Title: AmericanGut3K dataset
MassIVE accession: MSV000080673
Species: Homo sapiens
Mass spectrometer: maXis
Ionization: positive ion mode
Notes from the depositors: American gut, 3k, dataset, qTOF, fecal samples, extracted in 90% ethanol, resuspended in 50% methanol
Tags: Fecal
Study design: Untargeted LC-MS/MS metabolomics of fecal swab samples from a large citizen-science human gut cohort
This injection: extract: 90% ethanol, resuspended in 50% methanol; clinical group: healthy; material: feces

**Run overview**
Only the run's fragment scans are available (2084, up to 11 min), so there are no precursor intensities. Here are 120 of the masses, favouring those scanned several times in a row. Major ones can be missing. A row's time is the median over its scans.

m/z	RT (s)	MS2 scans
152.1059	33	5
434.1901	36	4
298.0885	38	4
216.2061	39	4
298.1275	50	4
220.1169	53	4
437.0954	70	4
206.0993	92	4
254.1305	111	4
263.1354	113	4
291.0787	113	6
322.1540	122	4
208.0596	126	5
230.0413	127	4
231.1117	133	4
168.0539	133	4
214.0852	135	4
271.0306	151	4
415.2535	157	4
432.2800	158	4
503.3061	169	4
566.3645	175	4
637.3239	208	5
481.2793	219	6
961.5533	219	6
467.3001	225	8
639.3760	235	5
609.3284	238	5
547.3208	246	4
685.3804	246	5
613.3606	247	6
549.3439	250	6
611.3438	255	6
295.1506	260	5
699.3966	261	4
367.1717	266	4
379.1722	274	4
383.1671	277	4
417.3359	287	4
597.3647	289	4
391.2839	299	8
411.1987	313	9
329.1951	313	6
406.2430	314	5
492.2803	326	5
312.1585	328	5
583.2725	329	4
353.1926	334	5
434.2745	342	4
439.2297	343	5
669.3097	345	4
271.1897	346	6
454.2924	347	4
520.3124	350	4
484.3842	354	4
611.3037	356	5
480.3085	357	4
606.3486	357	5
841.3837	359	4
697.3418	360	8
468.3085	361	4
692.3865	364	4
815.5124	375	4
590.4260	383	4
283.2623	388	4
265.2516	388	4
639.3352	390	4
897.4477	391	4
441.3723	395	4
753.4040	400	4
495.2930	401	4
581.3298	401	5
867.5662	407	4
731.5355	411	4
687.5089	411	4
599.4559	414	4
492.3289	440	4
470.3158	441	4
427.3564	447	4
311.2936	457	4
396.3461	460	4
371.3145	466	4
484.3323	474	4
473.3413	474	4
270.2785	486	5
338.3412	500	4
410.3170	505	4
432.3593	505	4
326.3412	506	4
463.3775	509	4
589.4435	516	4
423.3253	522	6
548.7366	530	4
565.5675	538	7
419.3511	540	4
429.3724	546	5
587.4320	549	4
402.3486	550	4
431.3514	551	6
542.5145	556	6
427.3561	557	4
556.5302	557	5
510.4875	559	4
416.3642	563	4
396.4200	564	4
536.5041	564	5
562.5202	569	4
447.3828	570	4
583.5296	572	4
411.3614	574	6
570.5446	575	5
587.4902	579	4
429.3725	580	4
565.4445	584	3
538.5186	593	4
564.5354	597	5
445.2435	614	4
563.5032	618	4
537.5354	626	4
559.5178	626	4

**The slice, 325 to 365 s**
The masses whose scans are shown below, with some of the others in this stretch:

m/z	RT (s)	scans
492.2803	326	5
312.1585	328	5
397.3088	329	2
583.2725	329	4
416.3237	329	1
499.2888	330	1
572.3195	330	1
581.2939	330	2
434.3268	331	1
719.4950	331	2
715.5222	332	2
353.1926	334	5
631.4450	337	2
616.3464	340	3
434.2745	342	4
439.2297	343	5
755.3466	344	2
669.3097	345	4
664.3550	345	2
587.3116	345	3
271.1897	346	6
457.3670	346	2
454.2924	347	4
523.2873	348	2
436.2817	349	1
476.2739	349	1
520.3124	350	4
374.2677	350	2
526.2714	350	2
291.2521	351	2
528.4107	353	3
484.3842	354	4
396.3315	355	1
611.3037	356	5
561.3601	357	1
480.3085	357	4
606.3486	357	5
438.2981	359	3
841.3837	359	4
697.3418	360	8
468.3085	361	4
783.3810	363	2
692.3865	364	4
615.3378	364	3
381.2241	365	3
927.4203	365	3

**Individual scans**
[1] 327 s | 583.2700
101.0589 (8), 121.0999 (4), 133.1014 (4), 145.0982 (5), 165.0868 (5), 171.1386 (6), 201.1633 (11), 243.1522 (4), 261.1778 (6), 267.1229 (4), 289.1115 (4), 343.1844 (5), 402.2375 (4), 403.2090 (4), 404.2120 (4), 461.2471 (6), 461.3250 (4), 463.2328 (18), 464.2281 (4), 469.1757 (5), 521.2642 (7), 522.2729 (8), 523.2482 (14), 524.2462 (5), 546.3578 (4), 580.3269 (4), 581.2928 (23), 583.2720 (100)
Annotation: Tentative composition C27H44NaO12+. A better scan would help confirm this.

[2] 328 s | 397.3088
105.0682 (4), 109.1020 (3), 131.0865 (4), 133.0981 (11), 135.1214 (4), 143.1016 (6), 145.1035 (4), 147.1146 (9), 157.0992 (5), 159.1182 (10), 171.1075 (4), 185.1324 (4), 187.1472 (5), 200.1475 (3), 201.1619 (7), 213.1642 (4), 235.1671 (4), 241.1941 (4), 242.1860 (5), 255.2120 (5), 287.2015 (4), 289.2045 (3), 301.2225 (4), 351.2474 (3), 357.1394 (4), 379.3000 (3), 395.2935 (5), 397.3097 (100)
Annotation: Tentative composition C27H41O2+. A better scan would help confirm this.

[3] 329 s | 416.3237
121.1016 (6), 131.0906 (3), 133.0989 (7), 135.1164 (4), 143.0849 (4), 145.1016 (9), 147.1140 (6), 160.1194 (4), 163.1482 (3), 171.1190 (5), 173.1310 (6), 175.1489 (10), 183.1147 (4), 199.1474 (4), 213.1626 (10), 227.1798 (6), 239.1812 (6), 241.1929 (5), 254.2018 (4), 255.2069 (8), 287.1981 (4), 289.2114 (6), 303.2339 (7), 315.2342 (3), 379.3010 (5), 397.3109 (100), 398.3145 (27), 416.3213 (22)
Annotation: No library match. No confident formula. Fragments with one fitting formula: 145.1016 C11H13+, 121.1016 C9H13+.

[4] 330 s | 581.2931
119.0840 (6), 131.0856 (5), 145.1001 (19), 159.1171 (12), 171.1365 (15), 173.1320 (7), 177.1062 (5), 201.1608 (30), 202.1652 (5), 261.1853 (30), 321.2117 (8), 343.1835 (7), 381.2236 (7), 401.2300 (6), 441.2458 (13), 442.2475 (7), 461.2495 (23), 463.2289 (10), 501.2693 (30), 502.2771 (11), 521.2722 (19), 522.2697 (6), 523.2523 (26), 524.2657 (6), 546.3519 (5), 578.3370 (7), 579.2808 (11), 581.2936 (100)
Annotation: Tentative composition C28H46NaO11+. Confidence 0.52.
Fragment ions: 119.0840: C9H11+; 131.0856: C10H11+; 145.1001: C11H13+; 159.1171: C12H15+; 171.1365: C10H19O2+; 173.1320: C13H17+; 261.1853: C17H25O2+; 401.2300: C22H34NaO5+; 501.2693: C25H41O10+ (C3H5NaO lost); 502.2771: C25H42O10+•; 581.2936: precursor

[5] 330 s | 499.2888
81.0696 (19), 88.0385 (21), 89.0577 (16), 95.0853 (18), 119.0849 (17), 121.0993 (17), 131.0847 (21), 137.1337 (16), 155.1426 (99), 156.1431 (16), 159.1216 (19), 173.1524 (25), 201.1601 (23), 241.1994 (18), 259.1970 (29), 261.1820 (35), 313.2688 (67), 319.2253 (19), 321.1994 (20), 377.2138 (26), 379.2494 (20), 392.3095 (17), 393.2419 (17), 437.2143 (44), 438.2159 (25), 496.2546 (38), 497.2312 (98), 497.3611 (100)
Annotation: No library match. No confident formula. Mass differences fit C6H12O6 to 319.2253. Fragments with one fitting formula: 131.0847 C10H11+, 119.0849 C9H11+, 95.0853 C7H11+, 88.0385 C3H6NO2+, 81.0696 C6H9+.

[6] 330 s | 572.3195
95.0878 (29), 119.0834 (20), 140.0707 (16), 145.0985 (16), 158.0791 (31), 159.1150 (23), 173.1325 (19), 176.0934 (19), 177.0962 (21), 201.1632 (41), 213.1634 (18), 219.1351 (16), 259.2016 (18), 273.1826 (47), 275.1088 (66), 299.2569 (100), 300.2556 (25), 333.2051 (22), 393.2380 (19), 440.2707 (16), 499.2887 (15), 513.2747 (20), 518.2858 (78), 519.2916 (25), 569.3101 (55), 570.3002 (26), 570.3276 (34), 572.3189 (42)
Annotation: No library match. No confident formula. Mass differences fit 3 H2O to 518.2858. Fragments with one fitting formula: 173.1325 C13H17+, 140.0707 C7H10NO2+.

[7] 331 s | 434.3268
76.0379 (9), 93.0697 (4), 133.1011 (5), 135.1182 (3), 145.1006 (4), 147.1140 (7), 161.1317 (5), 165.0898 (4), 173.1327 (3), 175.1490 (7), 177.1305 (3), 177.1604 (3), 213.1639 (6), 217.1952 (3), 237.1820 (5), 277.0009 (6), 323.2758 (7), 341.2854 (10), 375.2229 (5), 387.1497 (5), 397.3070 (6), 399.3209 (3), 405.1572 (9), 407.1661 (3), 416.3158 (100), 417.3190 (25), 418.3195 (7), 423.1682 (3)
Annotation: Tentatively Glycolithocholic acid, CC(CCC(=O)NCC(=O)O)C1CCC2C3CCC4CC(O)CCC4(C)C3CCC12C (C26H43NO4, [M+H]+). A better scan would help confirm this. Confidence 0.53.
Fragment ions: 76.0379: C2H6NO2+; 133.1011: C10H13+; 145.1006: C11H13+; 161.1317: C12H17+; 213.1639: C16H21+; 416.3158: C26H42NO3+ (H2O lost)
Possible structures for C26H43NO4 [M+H]+ (probability): Glycolithocholic acid, CC(CCC(=O)NCC(=O)O)C1CCC2C3CCC4CC(O)CCC4(C)C3CCC12C (0.53); not listed (0.47)

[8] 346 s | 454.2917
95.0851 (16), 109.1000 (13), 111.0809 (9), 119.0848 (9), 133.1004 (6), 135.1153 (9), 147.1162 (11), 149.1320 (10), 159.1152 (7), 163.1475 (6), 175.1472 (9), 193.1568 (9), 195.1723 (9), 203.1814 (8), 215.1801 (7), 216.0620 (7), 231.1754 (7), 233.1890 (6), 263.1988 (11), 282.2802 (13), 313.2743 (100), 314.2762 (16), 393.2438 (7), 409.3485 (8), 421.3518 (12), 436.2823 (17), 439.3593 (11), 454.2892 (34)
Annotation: Level 3: LPE 16:0 | C21H44NO7P | [M+H]+.
Fragment ions: 95.0851: C7H11+; 109.1000: C8H13+; 111.0809: C7H11O+; 119.0848: C9H11+; 133.1004: C10H13+; 135.1153: C10H15+; 147.1162: C11H15+; 149.1320: C11H17+; 159.1152: C12H15+; 163.1475: C12H19+; 175.1472: C13H19+; 193.1568: C13H21O+; 195.1723: C13H23O+; 216.0620: C5H15NO6P+; 233.1890: C16H25O+; 313.2743: C19H37O3+; 436.2823: C21H43NO6P+ (H2O lost); 454.2892: precursor

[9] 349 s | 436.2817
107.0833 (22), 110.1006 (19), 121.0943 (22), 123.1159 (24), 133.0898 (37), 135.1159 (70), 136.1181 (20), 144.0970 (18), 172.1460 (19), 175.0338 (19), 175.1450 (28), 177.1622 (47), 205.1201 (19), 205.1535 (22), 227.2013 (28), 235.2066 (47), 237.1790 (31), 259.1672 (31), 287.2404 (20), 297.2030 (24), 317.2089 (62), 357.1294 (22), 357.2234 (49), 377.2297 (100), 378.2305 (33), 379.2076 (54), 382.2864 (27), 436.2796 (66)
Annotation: Tentative composition C21H43NO6P+.

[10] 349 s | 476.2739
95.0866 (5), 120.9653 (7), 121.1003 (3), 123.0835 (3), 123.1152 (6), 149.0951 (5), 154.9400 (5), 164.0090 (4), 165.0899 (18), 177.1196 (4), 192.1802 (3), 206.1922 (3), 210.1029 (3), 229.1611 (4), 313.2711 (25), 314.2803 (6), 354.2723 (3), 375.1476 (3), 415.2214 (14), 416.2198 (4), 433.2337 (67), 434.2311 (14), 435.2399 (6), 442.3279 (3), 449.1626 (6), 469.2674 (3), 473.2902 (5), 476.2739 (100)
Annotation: Comes out with scan 8, and together they fit one molecule, C21H44NO7P, as [M+H]+ there and [M+Na]+ here. So this ion is probably C21H44NNaO7P+.

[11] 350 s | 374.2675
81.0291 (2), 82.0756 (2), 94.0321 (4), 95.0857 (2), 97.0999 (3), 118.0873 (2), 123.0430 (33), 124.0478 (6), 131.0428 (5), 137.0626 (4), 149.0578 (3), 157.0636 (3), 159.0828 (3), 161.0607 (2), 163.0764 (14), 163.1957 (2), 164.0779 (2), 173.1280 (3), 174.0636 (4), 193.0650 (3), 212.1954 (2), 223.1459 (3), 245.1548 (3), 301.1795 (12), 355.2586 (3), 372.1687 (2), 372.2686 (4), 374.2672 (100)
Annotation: Composition C23H36NO3+; not identified further. Confidence 0.90.
Fragment ions: 95.0857: C7H11+; 97.0999: C7H13+; 123.0430: C7H7O2+; 157.0636: C11H9O+; 193.0650: C14H9O+; 301.1795: C19H25O3+ (C4H11N lost); 374.2672: precursor

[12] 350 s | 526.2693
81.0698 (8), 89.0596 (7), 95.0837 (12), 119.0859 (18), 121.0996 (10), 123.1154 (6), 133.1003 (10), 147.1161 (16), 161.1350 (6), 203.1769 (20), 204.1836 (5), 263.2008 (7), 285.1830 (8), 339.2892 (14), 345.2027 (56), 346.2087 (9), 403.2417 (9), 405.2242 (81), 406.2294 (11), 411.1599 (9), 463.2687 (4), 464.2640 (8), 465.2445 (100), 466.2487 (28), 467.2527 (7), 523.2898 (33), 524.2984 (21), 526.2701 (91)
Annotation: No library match. No confident formula. Fragments with one fitting formula: 147.1161 C11H15+, 133.1003 C10H13+, 119.0859 C9H11+, 89.0596 C4H9O2+, 81.0698 C6H9+.

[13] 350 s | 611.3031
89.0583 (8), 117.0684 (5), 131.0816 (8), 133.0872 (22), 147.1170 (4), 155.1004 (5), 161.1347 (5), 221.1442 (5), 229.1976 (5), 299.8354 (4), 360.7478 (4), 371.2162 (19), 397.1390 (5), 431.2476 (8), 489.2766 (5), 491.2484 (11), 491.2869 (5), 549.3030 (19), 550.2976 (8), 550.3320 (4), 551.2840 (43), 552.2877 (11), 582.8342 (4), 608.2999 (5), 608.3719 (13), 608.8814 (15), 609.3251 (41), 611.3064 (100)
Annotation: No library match. No confident formula. Fragments with one fitting formula: 147.1170 C11H15+, 89.0583 C4H9O2+. Often a marker: 89.0583 (polyethylene glycol unit); isomers are possible.

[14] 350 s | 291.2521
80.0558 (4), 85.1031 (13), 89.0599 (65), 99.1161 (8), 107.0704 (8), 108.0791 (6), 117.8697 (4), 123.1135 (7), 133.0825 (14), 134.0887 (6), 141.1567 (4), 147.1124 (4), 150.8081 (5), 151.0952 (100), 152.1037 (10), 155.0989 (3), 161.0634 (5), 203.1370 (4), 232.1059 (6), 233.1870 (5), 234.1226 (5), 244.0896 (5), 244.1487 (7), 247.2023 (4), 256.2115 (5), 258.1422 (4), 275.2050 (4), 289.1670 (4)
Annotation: Likely formula C16H34O4 ([M+H]+, ion C16H35O4+). A better scan would help confirm this. Confidence 0.87.
Fragment ions: 99.1161: C7H15+; 107.0704: C4H11O3+; 151.0952: C6H15O4+
Possible structures for C16H34O4 [M+H]+ (probability): 2-[2-(2-decoxyethoxy)ethoxy]ethanol, CCCCCCCCCCOCCOCCOCCO (0.24); not listed (0.76)

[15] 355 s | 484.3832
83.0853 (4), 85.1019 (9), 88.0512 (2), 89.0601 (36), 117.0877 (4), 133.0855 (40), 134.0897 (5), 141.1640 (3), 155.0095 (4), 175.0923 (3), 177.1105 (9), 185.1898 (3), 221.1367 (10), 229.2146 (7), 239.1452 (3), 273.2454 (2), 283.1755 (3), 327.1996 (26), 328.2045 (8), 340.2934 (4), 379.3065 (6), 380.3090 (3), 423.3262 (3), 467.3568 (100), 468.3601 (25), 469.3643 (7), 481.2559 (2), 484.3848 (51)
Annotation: [M+NH4]+ of C24H50O8; a weak lead is CCCCCCCCCCOCCOCCOCCOCCOCCOCCOCCO or something close to it. Confidence 0.57. Likely class: Organooxygen compounds.
Fragment ions: 85.1019: C6H13+; 89.0601: C4H9O2+; 133.0855: C6H13O3+; 177.1105: C8H17O4+; 221.1367: C10H21O5+; 229.2146: C14H29O2+; 327.1996: C14H31O8+; 467.3568: C24H51O8+ (NH3 lost); 484.3848: precursor

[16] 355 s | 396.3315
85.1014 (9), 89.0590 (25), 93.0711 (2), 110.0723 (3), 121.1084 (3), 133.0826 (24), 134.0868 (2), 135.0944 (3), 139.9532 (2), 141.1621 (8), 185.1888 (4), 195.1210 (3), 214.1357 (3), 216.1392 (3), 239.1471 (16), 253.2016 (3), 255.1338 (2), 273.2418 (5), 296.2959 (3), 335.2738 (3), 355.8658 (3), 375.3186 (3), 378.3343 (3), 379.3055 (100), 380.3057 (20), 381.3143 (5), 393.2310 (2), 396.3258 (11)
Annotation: Likely formula C20H42O6 ([M+NH4]+, ion C20H46NO6+). Confidence 0.91. Likely class: Organooxygen compounds. A better scan would help confirm this.
Fragment ions: 85.1014: C6H13+; 89.0590: C4H9O2+; 185.1888: C12H25O+; 239.1471: C10H23O6+; 379.3055: C20H43O6+ (NH3 lost); 396.3258: precursor
Possible structures for C20H42O6 [M+NH4]+ (probability): 2-[2-[2-[2-(2-decoxyethoxy)ethoxy]ethoxy]ethoxy]ethanol, CCCCCCCCCCOCCOCCOCCOCCOCCO (0.40); CCCCCCC(C)CCOCCOCCOCCOCCOCCO (0.07); CCC(C)CCCCCCOCCOCCOCCOCCOCCO (0.06); CC(C)CCCC(C)CCOCCOCCOCCOCCOCCO (0.04); CC(C)CCCCCCCOCCOCCOCCOCCOCCO (0.03); not listed (0.40)

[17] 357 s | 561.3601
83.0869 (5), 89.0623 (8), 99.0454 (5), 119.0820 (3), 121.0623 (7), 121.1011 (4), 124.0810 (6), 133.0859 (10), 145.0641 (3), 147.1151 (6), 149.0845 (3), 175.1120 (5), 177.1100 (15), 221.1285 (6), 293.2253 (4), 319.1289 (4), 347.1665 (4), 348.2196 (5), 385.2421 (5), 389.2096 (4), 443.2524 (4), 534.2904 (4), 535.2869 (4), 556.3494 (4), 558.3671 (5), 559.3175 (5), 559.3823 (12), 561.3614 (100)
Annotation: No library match. No confident formula. Fragments with one fitting formula: 133.0859 C6H13O3+, 121.1011 C9H13+. Often a marker: 133.0859 (polyethylene glycol unit); isomers are possible.

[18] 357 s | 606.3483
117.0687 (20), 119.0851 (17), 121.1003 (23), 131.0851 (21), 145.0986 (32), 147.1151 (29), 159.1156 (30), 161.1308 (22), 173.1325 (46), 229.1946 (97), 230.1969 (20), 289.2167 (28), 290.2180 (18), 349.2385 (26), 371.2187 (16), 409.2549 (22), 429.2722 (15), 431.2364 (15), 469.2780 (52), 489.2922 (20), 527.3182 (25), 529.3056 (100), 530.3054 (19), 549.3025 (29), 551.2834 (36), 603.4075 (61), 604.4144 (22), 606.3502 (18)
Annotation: Tentative composition C29H52NO12+. A better scan would help confirm this. Confidence 0.79.
Fragment ions: 117.0687: C9H9+; 119.0851: C9H11+; 121.1003: C9H13+; 131.0851: C10H11+; 159.1156: C12H15+; 161.1308: C12H17+; 173.1325: C13H17+; 229.1946: C17H25+; 289.2167: C19H29O2+; 409.2549: C23H37O6+; 429.2722: C22H39NO7+•; 469.2780: C25H41O8+; 489.2922: C24H43NO9+•; 527.3182: C28H47O9+ (CH5NO3 lost); 530.3054: C27H46O10+•; 606.3502: precursor

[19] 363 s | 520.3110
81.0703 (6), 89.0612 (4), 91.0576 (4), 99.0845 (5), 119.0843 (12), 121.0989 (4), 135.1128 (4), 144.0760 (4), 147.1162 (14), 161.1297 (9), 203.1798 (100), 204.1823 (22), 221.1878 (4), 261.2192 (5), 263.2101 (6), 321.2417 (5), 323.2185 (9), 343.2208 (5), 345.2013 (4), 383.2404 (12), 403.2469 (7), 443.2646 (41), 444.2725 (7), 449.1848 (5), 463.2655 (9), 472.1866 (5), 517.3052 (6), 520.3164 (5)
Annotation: Tentative composition C25H46NO10+. Confidence 0.70.
Fragment ions: 81.0703: C6H9+; 119.0843: C9H11+; 147.1162: C11H15+; 203.1798: C15H23+; 261.2192: C18H29O+; 321.2417: C20H33O3+; 323.2185: C19H31O4+; 383.2404: C21H35O6+; 403.2469: C24H35O5+; 443.2646: C23H39O8+ (C2H7NO2 lost)

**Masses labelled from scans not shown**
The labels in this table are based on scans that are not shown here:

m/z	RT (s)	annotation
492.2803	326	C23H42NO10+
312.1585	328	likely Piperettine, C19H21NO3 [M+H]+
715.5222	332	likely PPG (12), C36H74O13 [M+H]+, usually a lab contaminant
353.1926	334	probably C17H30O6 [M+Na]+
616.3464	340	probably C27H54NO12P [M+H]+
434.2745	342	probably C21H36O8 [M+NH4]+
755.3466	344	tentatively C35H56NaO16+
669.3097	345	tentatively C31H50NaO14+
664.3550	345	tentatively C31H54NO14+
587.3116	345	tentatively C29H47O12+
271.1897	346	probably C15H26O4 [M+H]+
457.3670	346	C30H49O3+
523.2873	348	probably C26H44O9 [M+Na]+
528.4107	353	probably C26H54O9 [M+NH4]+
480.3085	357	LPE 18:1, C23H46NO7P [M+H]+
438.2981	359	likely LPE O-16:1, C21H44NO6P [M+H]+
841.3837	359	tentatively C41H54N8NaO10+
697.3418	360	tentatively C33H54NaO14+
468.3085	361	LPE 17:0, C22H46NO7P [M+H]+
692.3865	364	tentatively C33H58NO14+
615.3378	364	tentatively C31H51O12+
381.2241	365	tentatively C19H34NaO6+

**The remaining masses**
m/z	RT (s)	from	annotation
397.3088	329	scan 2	tentatively C27H41O2+
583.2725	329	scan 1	tentatively C27H44NaO12+
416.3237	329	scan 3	no label
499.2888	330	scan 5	no label
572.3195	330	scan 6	no label
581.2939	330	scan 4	tentatively C28H46NaO11+
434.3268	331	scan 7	tentatively Glycolithocholic acid, C26H43NO4 [M+H]+
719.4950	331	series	probably a PEG-type polymer or detergent, in a series 44.026 Da apart in neutral mass
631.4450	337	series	probably a PEG-type polymer or detergent, in a series 44.026 Da apart in neutral mass
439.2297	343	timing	probably [M+Na]+ of the molecule that gives 434.2745 (C21H36O8)
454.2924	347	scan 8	LPE 16:0, C21H44NO7P [M+H]+
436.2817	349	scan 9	tentatively C21H43NO6P+
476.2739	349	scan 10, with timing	probably [M+Na]+ of the molecule that gives 454.2924 (LPE 16:0)
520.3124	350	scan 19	tentatively C25H46NO10+
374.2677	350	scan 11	C23H36NO3+
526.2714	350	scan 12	no label
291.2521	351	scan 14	probably C16H34O4 [M+H]+
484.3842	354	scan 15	tentatively CCCCCCCCCCOCCOCCOCCOCCOCCOCCOCCO or an isomer, C24H50O8 [M+NH4]+, usually a lab contaminant
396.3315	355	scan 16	probably C20H42O6 [M+NH4]+
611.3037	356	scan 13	no label
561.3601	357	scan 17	no label
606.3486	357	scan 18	tentatively C29H52NO12+
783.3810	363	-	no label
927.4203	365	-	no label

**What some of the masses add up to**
- At 342 s, 2 masses probably come from one molecule, C21H36O8: 434.2745 [M+NH4]+ and 439.2297 [M+Na]+.
- At 347 s, 2 masses probably come from one molecule, LPE 16:0 (C21H44NO7P): 454.2924 [M+H]+ and 476.2739 [M+Na]+.